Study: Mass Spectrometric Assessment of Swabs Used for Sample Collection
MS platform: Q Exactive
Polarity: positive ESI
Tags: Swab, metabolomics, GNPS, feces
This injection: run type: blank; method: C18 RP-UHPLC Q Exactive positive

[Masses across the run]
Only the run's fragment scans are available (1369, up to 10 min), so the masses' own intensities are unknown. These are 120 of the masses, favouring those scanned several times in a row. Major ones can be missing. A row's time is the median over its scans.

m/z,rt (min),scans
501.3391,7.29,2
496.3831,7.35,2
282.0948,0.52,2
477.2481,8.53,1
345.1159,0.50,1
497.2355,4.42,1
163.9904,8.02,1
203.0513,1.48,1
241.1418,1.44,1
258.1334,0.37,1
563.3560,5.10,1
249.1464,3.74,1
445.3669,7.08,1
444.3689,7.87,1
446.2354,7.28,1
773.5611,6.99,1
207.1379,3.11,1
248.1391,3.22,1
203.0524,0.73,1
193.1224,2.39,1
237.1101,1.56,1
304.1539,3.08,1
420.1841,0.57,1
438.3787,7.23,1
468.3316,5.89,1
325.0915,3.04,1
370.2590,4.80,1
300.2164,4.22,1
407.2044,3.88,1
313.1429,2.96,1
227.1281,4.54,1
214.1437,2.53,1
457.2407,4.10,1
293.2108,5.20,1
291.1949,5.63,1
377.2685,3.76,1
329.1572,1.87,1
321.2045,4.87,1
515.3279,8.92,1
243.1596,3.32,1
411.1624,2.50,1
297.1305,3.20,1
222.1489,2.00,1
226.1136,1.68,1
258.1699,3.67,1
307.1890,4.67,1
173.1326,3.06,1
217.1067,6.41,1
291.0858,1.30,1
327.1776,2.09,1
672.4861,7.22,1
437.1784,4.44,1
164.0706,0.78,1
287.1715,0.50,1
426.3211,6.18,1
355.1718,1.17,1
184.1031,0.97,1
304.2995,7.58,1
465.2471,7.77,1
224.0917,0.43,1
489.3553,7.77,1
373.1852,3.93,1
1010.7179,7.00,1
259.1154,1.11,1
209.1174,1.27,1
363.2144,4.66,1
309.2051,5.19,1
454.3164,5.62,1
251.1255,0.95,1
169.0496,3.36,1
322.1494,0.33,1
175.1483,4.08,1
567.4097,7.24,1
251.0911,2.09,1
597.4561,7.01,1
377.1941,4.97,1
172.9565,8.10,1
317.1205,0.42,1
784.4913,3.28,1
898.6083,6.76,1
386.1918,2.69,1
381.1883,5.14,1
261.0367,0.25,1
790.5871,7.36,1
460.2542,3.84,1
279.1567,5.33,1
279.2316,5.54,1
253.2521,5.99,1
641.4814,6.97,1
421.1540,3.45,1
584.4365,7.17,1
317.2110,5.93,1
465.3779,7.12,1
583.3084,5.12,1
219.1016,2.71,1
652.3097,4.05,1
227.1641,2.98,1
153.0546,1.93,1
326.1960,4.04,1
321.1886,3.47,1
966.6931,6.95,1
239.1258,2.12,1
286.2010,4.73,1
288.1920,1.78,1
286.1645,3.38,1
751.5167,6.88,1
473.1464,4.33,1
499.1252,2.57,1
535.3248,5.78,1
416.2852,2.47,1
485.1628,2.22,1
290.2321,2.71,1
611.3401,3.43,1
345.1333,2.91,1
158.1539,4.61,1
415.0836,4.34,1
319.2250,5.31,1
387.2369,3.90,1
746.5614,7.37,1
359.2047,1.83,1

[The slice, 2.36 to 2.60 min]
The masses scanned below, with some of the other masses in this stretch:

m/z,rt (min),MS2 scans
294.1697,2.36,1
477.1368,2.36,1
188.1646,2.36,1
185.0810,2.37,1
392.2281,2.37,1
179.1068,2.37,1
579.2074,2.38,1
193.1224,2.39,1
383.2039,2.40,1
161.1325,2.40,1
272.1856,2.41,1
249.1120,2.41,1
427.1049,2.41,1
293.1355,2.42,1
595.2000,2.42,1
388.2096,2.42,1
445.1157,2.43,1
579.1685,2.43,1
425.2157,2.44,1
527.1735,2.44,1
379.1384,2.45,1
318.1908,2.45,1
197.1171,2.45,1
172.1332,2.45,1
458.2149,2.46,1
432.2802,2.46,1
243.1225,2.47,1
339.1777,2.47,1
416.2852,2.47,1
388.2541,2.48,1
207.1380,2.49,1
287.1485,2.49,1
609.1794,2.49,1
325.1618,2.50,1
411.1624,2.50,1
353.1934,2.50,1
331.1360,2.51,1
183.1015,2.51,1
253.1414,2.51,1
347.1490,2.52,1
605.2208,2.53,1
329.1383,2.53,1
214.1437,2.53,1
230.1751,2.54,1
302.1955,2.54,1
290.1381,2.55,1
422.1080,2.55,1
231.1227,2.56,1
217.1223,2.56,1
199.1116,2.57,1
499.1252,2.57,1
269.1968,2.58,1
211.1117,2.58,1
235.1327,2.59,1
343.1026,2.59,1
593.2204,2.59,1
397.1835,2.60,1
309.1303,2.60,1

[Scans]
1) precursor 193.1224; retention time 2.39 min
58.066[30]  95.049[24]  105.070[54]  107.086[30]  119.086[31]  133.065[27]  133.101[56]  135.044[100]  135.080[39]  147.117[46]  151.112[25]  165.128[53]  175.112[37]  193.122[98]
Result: Tentatively Jasmonic acid, CCC=CCC1C(=O)CCC1CC(=O)O or a related isomer (C12H18O3, [M+H-H2O]+).
Assigned peaks: 95.049: C6H7O+ | 105.070: C8H9+ | 107.086: C8H11+ | 119.086: C9H11+ | 133.065: C9H9O+ | 133.101: C10H13+ | 135.044: C8H7O2+ | 135.080: C9H11O+ | 147.117: C11H15+ | 151.112: C10H15O+ | 165.128: C11H17O+ | 175.112: C12H15O+ | 193.122: C12H17O2+ (precursor)
Possible structures for C12H18O3 [M+H-H2O]+ (probability): Jasmonic acid, CCC=CCC1C(=O)CCC1CC(=O)O: 18% | other: 82%

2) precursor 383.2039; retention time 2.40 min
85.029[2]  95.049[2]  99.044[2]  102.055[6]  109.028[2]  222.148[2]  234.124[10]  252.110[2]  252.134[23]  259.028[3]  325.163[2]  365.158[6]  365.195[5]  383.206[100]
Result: Best ion formula, uncertain: C18H32NaO7+. This scan alone may not settle the call.

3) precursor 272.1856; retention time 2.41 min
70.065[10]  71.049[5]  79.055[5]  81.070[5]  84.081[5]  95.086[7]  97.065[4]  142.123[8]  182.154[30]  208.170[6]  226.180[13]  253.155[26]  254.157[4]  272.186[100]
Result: Best ion formula, uncertain: C14H26NO4+.
Assigned peaks: 70.065: C4H8N+ | 71.049: C4H7O+ | 79.055: C6H7+ | 81.070: C6H9+ | 84.081: C5H10N+ | 95.086: C7H11+ | 97.065: C6H9O+ | 142.123: C8H16NO+ | 182.154: C11H20NO+ | 208.170: C13H22NO+ | 226.180: C13H24NO2+ | 272.186: C14H26NO4+ (precursor)

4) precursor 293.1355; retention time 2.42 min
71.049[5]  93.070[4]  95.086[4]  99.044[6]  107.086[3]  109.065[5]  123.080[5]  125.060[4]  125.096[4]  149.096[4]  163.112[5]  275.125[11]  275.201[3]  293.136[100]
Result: Mass differences fit H2O to 275.125. Small ions: 163.112 C11H15O+, 149.096 C10H13O+, 125.096 C8H13O+, 125.060 C7H9O2+, 123.080 C8H11O+, 109.065 C7H9O+, 107.086 C8H11+, 99.044 C5H7O2+, 95.086 C7H11+, 93.070 C7H9+, 71.049 C4H7O+.

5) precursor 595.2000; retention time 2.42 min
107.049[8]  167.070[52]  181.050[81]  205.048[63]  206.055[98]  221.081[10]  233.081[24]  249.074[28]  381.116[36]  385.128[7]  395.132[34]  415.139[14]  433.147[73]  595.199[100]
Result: C26H36NaO14+; most likely C26H36O14 as [M+Na]+. No structure assigned. Class: Lignan glycosides. This scan alone may not settle the call.
Assigned peaks: 107.049: C7H7O+ | 167.070: C9H11O3+ | 181.050: C9H9O4+ | 205.048: C9H10NaO4+ | 206.055: C9H11NaO4+• | 221.081: C12H13O4+ | 233.081: C13H13O4+ | 249.074: C11H14NaO5+ | 381.116: C16H22NaO9+ | 395.132: C17H24NaO9+ | 433.147: C20H26NaO9+ | 595.199: C26H36NaO14+ (precursor)
Possible structures for C26H36O14 [M+Na]+ (probability): COc1cc(CO)cc(OC)c1OC(CO)C(O)c1cc(OC)c(OC2OC(CO)C(O)C(O)C2O)c(OC)c1 (in silico): 16% | other: 84%

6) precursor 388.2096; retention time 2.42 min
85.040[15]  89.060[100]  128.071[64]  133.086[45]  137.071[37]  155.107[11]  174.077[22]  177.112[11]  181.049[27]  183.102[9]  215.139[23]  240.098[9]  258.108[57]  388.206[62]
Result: Small ions: 155.107 C9H15O2+, 137.071 C7H9N2O+, 133.086 C6H13O3+, 128.071 C6H10NO2+, 89.060 C4H9O2+, 85.040 C3H5N2O+. Possible markers: 133.086 (polyethylene glycol unit), 89.060 (polyethylene glycol unit).

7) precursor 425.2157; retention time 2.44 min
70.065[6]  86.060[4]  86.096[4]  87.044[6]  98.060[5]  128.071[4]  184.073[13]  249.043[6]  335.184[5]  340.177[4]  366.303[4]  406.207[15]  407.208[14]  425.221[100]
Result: Small ions: 128.071 C6H10NO2+, 98.060 C5H8NO+, 87.044 C4H7O2+, 86.096 C5H12N+, 86.060 C4H8NO+, 70.065 C4H8N+. Possible markers: 70.065 (proline immonium).

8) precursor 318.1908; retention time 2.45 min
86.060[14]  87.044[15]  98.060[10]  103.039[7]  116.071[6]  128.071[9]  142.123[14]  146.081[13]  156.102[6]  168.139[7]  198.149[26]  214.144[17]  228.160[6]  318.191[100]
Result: Composition C15H28NO6+; not identified further. This scan alone may not settle the call.
Assigned peaks: 87.044: C4H7O2+ | 103.039: C4H7O3+ | 156.102: C8H14NO2+ | 168.139: C10H18NO+ | 198.149: C11H20NO2+ | 214.144: C11H20NO3+ | 228.160: C12H22NO3+ | 318.191: C15H28NO6+ (precursor)

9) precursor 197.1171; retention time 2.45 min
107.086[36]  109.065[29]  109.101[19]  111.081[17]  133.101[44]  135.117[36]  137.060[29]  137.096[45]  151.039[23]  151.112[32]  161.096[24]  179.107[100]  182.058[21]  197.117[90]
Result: Tentatively Loliolide, CC1(C)CC(O)CC2(C)OC(=O)C=C12 (C11H16O3, [M+H]+). Class: Benzofurans.
Assigned peaks: 107.086: C8H11+ | 109.065: C7H9O+ | 109.101: C8H13+ | 111.081: C7H11O+ | 133.101: C10H13+ | 135.117: C10H15+ | 137.060: C8H9O2+ | 137.096: C9H13O+ | 151.112: C10H15O+ | 161.096: C11H13O+ | 179.107: C11H15O2+ | 197.117: C11H17O3+ (precursor)
Possible structures for C11H16O3 [M+H]+ (probability): Loliolide, CC1(C)CC(O)CC2(C)OC(=O)C=C12: 66% | other: 34%

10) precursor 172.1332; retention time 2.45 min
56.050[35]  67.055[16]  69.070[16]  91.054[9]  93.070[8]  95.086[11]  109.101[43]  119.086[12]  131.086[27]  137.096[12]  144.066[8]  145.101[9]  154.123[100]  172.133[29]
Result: C9H18NO2+; most likely C9H17NO2 as [M+H]+. No structure assigned.
Assigned peaks: 56.050: C3H6N+ | 67.055: C5H7+ | 69.070: C5H9+ | 91.054: C7H7+ | 93.070: C7H9+ | 95.086: C7H11+ | 109.101: C8H13+ | 119.086: C9H11+ | 137.096: C9H13O+ | 154.123: C9H16NO+ | 172.133: C9H18NO2+ (precursor)

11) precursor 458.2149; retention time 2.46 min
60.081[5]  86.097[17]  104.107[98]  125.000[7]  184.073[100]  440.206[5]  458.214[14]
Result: A weak lead: LPC 10:1;O3, C18H36NO10P, [M+H]+.
Assigned peaks: 60.081: C3H10N+ | 86.097: C5H12N+ | 104.107: C5H14NO+ | 125.000: C2H6O4P+ | 184.073: C5H15NO4P+ | 440.206: C18H35NO9P+ | 458.214: C18H37NO10P+ (precursor)

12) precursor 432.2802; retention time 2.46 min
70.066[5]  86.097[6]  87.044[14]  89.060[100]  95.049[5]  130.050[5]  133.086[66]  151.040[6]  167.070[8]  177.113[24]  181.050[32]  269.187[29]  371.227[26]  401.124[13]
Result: Best ion formula, uncertain: C18H42NO10+.
Assigned peaks: 70.066: C4H8N+ | 86.097: C5H12N+ | 87.044: C4H7O2+ | 89.060: C4H9O2+ | 95.049: C6H7O+ | 130.050: C5H8NO3+ | 133.086: C6H13O3+ | 151.040: C8H7O3+ | 167.070: C9H11O3+ | 177.113: C8H17O4+ | 181.050: C9H9O4+ | 371.227: C16H35O9+

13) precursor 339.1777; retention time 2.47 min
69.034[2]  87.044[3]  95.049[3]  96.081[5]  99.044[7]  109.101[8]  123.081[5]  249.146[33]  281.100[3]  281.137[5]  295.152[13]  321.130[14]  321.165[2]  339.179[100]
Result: Best ion formula, uncertain: C16H28NaO6+.
Assigned peaks: 69.034: C4H5O+ | 87.044: C4H7O2+ | 95.049: C6H7O+ | 99.044: C5H7O2+ | 109.101: C8H13+ | 123.081: C8H11O+ | 249.146: C13H22NaO3+ | 281.100: C12H18NaO6+ | 295.152: C14H24NaO5+ | 339.179: C16H28NaO6+ (precursor)

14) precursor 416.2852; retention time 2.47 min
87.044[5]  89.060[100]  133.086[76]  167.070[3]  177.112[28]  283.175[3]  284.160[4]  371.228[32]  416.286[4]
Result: C18H42NO9+; most likely C18H38O9 as [M+NH4]+. No structure assigned. Class: Organooxygen compounds.
Assigned peaks: 87.044: C4H7O2+ | 89.060: C4H9O2+ | 133.086: C6H13O3+ | 177.112: C8H17O4+ | 371.228: C16H35O9+ | 416.286: C18H42NO9+ (precursor)
Possible structures for C18H38O9 [M+NH4]+ (probability): 3,6,9,12,15,18,21,24-octaoxahexacosan-1-ol, CCOCCOCCOCCOCCOCCOCCOCCOCCO: 41% | other: 59%

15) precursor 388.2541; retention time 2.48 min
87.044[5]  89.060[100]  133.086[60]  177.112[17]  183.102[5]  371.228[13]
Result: [M+NH4]+ of C16H34O9, probably Octaethylene glycol, OCCOCCOCCOCCOCCOCCOCCOCCO. Class: Organooxygen compounds.
Assigned peaks: 87.044: C4H7O2+ | 89.060: C4H9O2+ (piece *CCOCCO) | 133.086: C6H13O3+ (piece *CCOCCOCCO) | 177.112: C8H17O4+ (piece *CCOCCOCCOCCO) | 183.102: C10H15O3+ | 371.228: C16H35O9+
Possible structures for C16H34O9 [M+NH4]+ (probability): Octaethylene glycol, OCCOCCOCCOCCOCCOCCOCCOCCO: 90% | other: 10%

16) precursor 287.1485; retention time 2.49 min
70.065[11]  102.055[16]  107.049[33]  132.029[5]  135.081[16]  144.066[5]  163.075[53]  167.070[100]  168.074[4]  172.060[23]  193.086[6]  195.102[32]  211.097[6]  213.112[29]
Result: Small ions: 135.081 C9H11O+, 107.049 C7H7O+, 102.055 C4H8NO2+, 70.065 C4H8N+.

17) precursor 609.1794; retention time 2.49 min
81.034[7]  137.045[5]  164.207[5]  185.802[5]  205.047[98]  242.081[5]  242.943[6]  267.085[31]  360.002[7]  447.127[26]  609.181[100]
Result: C26H34NaO15+; most likely C26H34O15 as [M+Na]+. No structure assigned. Class: Tannins. This scan alone may not settle the call.
Assigned peaks: 81.034: C5H5O+ | 137.045: C4H9O5+ | 205.047: C9H10NaO4+ | 267.085: C11H16NaO6+ | 447.127: C20H24NaO10+ | 609.181: C26H34NaO15+ (precursor)
Possible structures for C26H34O15 [M+Na]+ (probability): COc1cc(C(=O)OCC2OC(OC(CO)C(O)c3cc(OC)c(O)c(OC)c3)C(O)C(O)C2O)cc(OC)c1O: 25% | COc1cc(C(=O)OCC2OC(Oc3c(OC)cc(C(O)C(O)CO)cc3OC)C(O)C(O)C2O)cc(OC)c1O (in silico): 9% | other: 66%

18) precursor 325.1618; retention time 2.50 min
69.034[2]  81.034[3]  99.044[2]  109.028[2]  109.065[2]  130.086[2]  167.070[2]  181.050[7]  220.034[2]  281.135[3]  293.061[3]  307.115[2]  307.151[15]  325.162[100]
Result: Best ion formula, uncertain: C15H26NaO6+. Another ion of the same compound would help confirm this.

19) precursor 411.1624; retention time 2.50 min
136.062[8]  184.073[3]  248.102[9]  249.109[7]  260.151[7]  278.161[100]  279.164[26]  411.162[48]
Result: C18H28NaO9+; most likely C18H28O9 as [M+Na]+. No structure assigned. Much of the strong signal is not assigned to this ion.

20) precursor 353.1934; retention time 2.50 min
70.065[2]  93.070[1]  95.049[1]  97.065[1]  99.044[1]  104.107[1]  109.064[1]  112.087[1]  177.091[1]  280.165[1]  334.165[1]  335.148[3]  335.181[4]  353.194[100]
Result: Small ions: 112.087 C5H10N3+, 104.107 C5H14NO+, 99.044 C5H7O2+, 97.065 C6H9O+, 95.049 C6H7O+, 93.070 C7H9+, 70.065 C4H8N+. Possible markers: 104.107 (choline), 70.065 (proline immonium).

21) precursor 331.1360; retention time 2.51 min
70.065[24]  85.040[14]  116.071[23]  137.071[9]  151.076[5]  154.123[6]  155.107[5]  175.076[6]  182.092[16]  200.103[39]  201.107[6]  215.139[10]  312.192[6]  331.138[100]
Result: Small ions: 155.107 C9H15O2+, 154.123 C9H16NO+, 151.076 C9H11O2+, 116.071 C5H10NO2+, 85.040 C3H5N2O+, 70.065 C4H8N+. Possible markers: 70.065 (proline immonium). Formula candidates: C11H19N6O6+ 0.29.

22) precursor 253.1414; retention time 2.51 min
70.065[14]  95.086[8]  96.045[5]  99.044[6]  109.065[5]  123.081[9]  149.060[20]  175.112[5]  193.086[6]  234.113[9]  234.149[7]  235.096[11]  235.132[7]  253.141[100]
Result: Mass differences fit H2O to 235.132. Small ions: 99.044 C5H7O2+, 95.086 C7H11+, 70.065 C4H8N+. Possible markers: 70.065 (proline immonium).

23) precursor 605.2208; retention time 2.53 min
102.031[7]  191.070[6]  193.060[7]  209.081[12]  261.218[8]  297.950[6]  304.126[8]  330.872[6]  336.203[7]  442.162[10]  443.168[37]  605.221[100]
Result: Best ion formula, uncertain: C28H38NaO13+.
Assigned peaks: 191.070: C11H11O3+ | 209.081: C11H13O4+ | 261.218: C16H30NaO+ | 304.126: C24H16+• | 442.162: C22H27NaO8+• | 443.168: C22H28NaO8+ | 605.221: C28H38NaO13+ (precursor)
Possible structures for C28H38O13 [M+Na]+ (probability): 5,5'-Dimethoxylariciresinol 4-O-glucoside, COc1cc(CC2COC(c3cc(OC)c(OC4OC(CO)C(O)C(O)C4O)c(OC)c3)C2CO)cc(OC)c1O: 26% | Tortoside B (Manglieside E), COc1cc(C2OCC(Cc3cc(OC)c(OC4OC(CO)C(O)C(O)C4O)c(OC)c3)C2CO)cc(OC)c1O: 8% | other: 66%

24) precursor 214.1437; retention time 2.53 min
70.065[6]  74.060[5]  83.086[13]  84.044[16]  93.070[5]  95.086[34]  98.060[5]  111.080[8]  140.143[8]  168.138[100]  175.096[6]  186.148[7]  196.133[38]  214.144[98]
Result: Composition C11H20NO3+; not identified further.
Assigned peaks: 70.065: C4H8N+ | 74.060: C3H8NO+ | 83.086: C6H11+ | 84.044: C4H6NO+ | 93.070: C7H9+ | 95.086: C7H11+ | 98.060: C5H8NO+ | 111.080: C7H11O+ | 140.143: C9H18N+ | 168.138: C10H18NO+ | 186.148: C10H20NO2+ | 196.133: C11H18NO2+ | 214.144: C11H20NO3+ (precursor)

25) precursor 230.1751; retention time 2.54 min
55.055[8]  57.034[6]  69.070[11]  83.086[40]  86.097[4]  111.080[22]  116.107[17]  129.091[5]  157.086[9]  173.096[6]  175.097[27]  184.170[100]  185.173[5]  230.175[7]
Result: C12H24NO3+; most likely C12H23NO3 as [M+H]+. No structure assigned. Class: Carboxylic acids and derivatives.
Assigned peaks: 55.055: C4H7+ | 57.034: C3H5O+ | 69.070: C5H9+ | 83.086: C6H11+ | 111.080: C7H11O+ | 116.107: C6H14NO+ | 129.091: C7H13O2+ | 157.086: C8H13O3+ | 184.170: C11H22NO+ | 230.175: C12H24NO3+ (precursor)

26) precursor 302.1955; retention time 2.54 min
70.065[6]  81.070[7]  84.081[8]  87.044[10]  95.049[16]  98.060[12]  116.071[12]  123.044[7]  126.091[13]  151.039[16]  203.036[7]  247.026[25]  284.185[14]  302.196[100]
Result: Best ion formula, uncertain: C15H28NO5+.
Assigned peaks: 70.065: C4H8N+ | 81.070: C6H9+ | 84.081: C5H10N+ | 87.044: C4H7O2+ | 95.049: C6H7O+ | 98.060: C5H8NO+ | 116.071: C5H10NO2+ | 123.044: C7H7O2+ | 126.091: C7H12NO+ | 151.039: C8H7O3+ | 284.185: C15H26NO4+ | 302.196: C15H28NO5+ (precursor)

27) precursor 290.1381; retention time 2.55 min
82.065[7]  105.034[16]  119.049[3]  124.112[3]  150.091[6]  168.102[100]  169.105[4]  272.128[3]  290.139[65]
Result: Benzoylecgonine, C16H19NO4, [M+H]+, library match (level 2). SMILES CN1C2CCC1C(C(=O)O)C(OC(=O)c1ccccc1)C2. Compound class: Benzenoids > Benzene and substituted derivatives.
Assigned peaks: 82.065: C5H8N+ | 105.034: C7H5O+ benzoyl | 119.049: C8H7O+ | 124.112: C8H14N+ | 150.091: C9H12NO+ | 168.102: C9H14NO2+ (piece *C1CC2CCC(C1C(=O)O)N2C) | 272.128: C16H18NO3+ | 290.139: C16H20NO4+ (precursor)

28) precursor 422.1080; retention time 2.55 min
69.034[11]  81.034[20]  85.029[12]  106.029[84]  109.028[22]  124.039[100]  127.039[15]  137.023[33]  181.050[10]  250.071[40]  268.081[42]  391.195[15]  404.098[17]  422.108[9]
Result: Composition C19H20NO10+; not identified further.
Assigned peaks: 69.034: C4H5O+ | 81.034: C5H5O+ | 85.029: C4H5O2+ | 106.029: C6H4NO+ | 109.028: C6H5O2+ | 124.039: C6H6NO2+ | 127.039: C6H7O3+ | 137.023: C7H5O3+ | 181.050: C9H9O4+ | 250.071: C12H12NO5+ | 268.081: C12H14NO6+ | 404.098: C19H18NO9+ | 422.108: C19H20NO10+ (precursor)

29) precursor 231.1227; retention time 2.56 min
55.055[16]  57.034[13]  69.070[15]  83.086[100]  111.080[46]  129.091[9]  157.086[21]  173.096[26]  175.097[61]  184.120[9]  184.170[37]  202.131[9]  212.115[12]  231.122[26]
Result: Composition C11H19O5+; not identified further.
Assigned peaks: 55.055: C4H7+ | 57.034: C3H5O+ | 69.070: C5H9+ | 83.086: C6H11+ | 111.080: C7H11O+ | 129.091: C7H13O2+ | 157.086: C8H13O3+ | 175.097: C8H15O4+ | 231.122: C11H19O5+ (precursor)
Possible structures for C11H18O5 [M+H]+ (probability): 8-(oxiran-2-ylmethoxy)-8-oxooctanoic acid, O=C(O)CCCCCCC(=O)OCC1CO1: 21% | other: 79%

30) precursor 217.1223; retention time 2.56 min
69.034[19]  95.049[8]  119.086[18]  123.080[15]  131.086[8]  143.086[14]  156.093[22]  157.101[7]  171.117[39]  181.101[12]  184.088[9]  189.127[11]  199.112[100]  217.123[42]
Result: Composition C14H17O2+; not identified further.
Assigned peaks: 69.034: C4H5O+ | 95.049: C6H7O+ | 119.086: C9H11+ | 123.080: C8H11O+ | 131.086: C10H11+ | 143.086: C11H11+ | 156.093: C12H12+• | 157.101: C12H13+ | 171.117: C13H15+ | 181.101: C14H13+ | 189.127: C13H17O+ | 199.112: C14H15O+ | 217.123: C14H17O2+ (precursor)

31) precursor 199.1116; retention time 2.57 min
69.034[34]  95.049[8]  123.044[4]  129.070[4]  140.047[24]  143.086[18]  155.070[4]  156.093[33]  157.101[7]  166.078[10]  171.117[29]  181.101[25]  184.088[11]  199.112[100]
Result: Composition C14H15O+; not identified further.
Assigned peaks: 69.034: C4H5O+ | 95.049: C6H7O+ | 129.070: C10H9+ | 143.086: C11H11+ | 156.093: C12H12+• | 157.101: C12H13+ | 166.078: C13H10+• | 171.117: C13H15+ | 181.101: C14H13+ | 184.088: C13H12O+• | 199.112: C14H15O+ (precursor)

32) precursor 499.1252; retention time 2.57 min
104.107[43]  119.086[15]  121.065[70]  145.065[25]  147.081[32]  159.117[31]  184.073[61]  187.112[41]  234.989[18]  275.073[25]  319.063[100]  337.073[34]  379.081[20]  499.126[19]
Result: Mass differences fit C6H10O5 to 337.073, C6H12O6 to 319.063. Small ions: 159.117 C12H15+, 121.065 C8H9O+, 119.086 C9H11+, 104.107 C5H14NO+. Possible markers: 104.107 (choline). Formula candidates: C21H24N4NaO7S+ 0.16; C26H19N4O7+ 0.13.

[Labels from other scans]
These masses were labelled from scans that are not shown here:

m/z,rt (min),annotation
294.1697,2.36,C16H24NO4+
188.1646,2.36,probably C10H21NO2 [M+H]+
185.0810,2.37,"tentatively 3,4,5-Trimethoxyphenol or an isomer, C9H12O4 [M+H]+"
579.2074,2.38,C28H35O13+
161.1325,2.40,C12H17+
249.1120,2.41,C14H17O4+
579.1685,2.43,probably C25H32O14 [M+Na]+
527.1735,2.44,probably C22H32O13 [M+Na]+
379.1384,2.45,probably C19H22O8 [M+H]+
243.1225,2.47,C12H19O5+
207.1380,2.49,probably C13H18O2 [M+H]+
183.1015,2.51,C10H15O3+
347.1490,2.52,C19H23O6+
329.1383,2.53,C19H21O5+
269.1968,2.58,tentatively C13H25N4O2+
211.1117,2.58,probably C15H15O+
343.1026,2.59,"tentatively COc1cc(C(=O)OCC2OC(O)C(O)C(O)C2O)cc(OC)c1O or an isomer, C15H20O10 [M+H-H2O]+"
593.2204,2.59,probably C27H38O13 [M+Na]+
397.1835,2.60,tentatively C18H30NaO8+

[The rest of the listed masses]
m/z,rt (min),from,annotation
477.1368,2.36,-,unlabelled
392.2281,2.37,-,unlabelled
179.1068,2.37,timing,probably [M+H-H2O]+ of the molecule that gives 197.1171 (tentatively Loliolide)
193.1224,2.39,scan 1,"tentatively Jasmonic acid or an isomer, C12H18O3 [M+H-H2O]+"
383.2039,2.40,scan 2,tentatively C18H32NaO7+
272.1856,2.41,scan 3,tentatively C14H26NO4+
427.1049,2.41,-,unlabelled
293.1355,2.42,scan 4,unlabelled
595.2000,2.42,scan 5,probably C26H36O14 [M+Na]+
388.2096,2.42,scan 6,unlabelled
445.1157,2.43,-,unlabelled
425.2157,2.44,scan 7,unlabelled
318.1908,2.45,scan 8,probably C15H28NO6+
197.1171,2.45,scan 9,"tentatively Loliolide, C11H16O3 [M+H]+"
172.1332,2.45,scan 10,probably C9H17NO2 [M+H]+
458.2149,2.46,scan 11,"tentatively LPC 10:1;O3, C18H36NO10P [M+H]+"
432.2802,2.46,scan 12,tentatively C18H42NO10+
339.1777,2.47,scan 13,tentatively C16H28NaO6+
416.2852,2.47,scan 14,"probably C18H38O9 [M+NH4]+, in a PEG-type series, so probably a contaminant"
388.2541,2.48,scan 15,"likely Octaethylene glycol, C16H34O9 [M+NH4]+, usually a lab contaminant"
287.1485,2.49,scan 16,unlabelled
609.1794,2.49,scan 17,probably C26H34O15 [M+Na]+
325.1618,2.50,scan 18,tentatively C15H26NaO6+
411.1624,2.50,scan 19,probably C18H28O9 [M+Na]+ (the spectrum may be mixed)
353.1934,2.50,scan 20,unlabelled
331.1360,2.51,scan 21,unlabelled
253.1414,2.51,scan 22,unlabelled
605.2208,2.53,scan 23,tentatively C28H38NaO13+
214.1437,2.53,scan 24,C11H20NO3+
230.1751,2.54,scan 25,probably C12H23NO3 [M+H]+
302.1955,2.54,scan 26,tentatively C15H28NO5+
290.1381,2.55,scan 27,"putatively Benzoylecgonine, C16H19NO4 [M+H]+"
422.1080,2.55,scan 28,C19H20NO10+
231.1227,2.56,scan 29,C11H19O5+
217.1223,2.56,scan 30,C14H17O2+
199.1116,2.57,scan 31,C14H15O+
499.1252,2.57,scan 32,unlabelled
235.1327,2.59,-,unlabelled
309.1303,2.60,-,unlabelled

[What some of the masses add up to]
- At 2.45 min, 2 masses probably come from one molecule, tentatively Loliolide (C11H16O3): 197.1171 [M+H]+ and 179.1068 [M+H-H2O]+.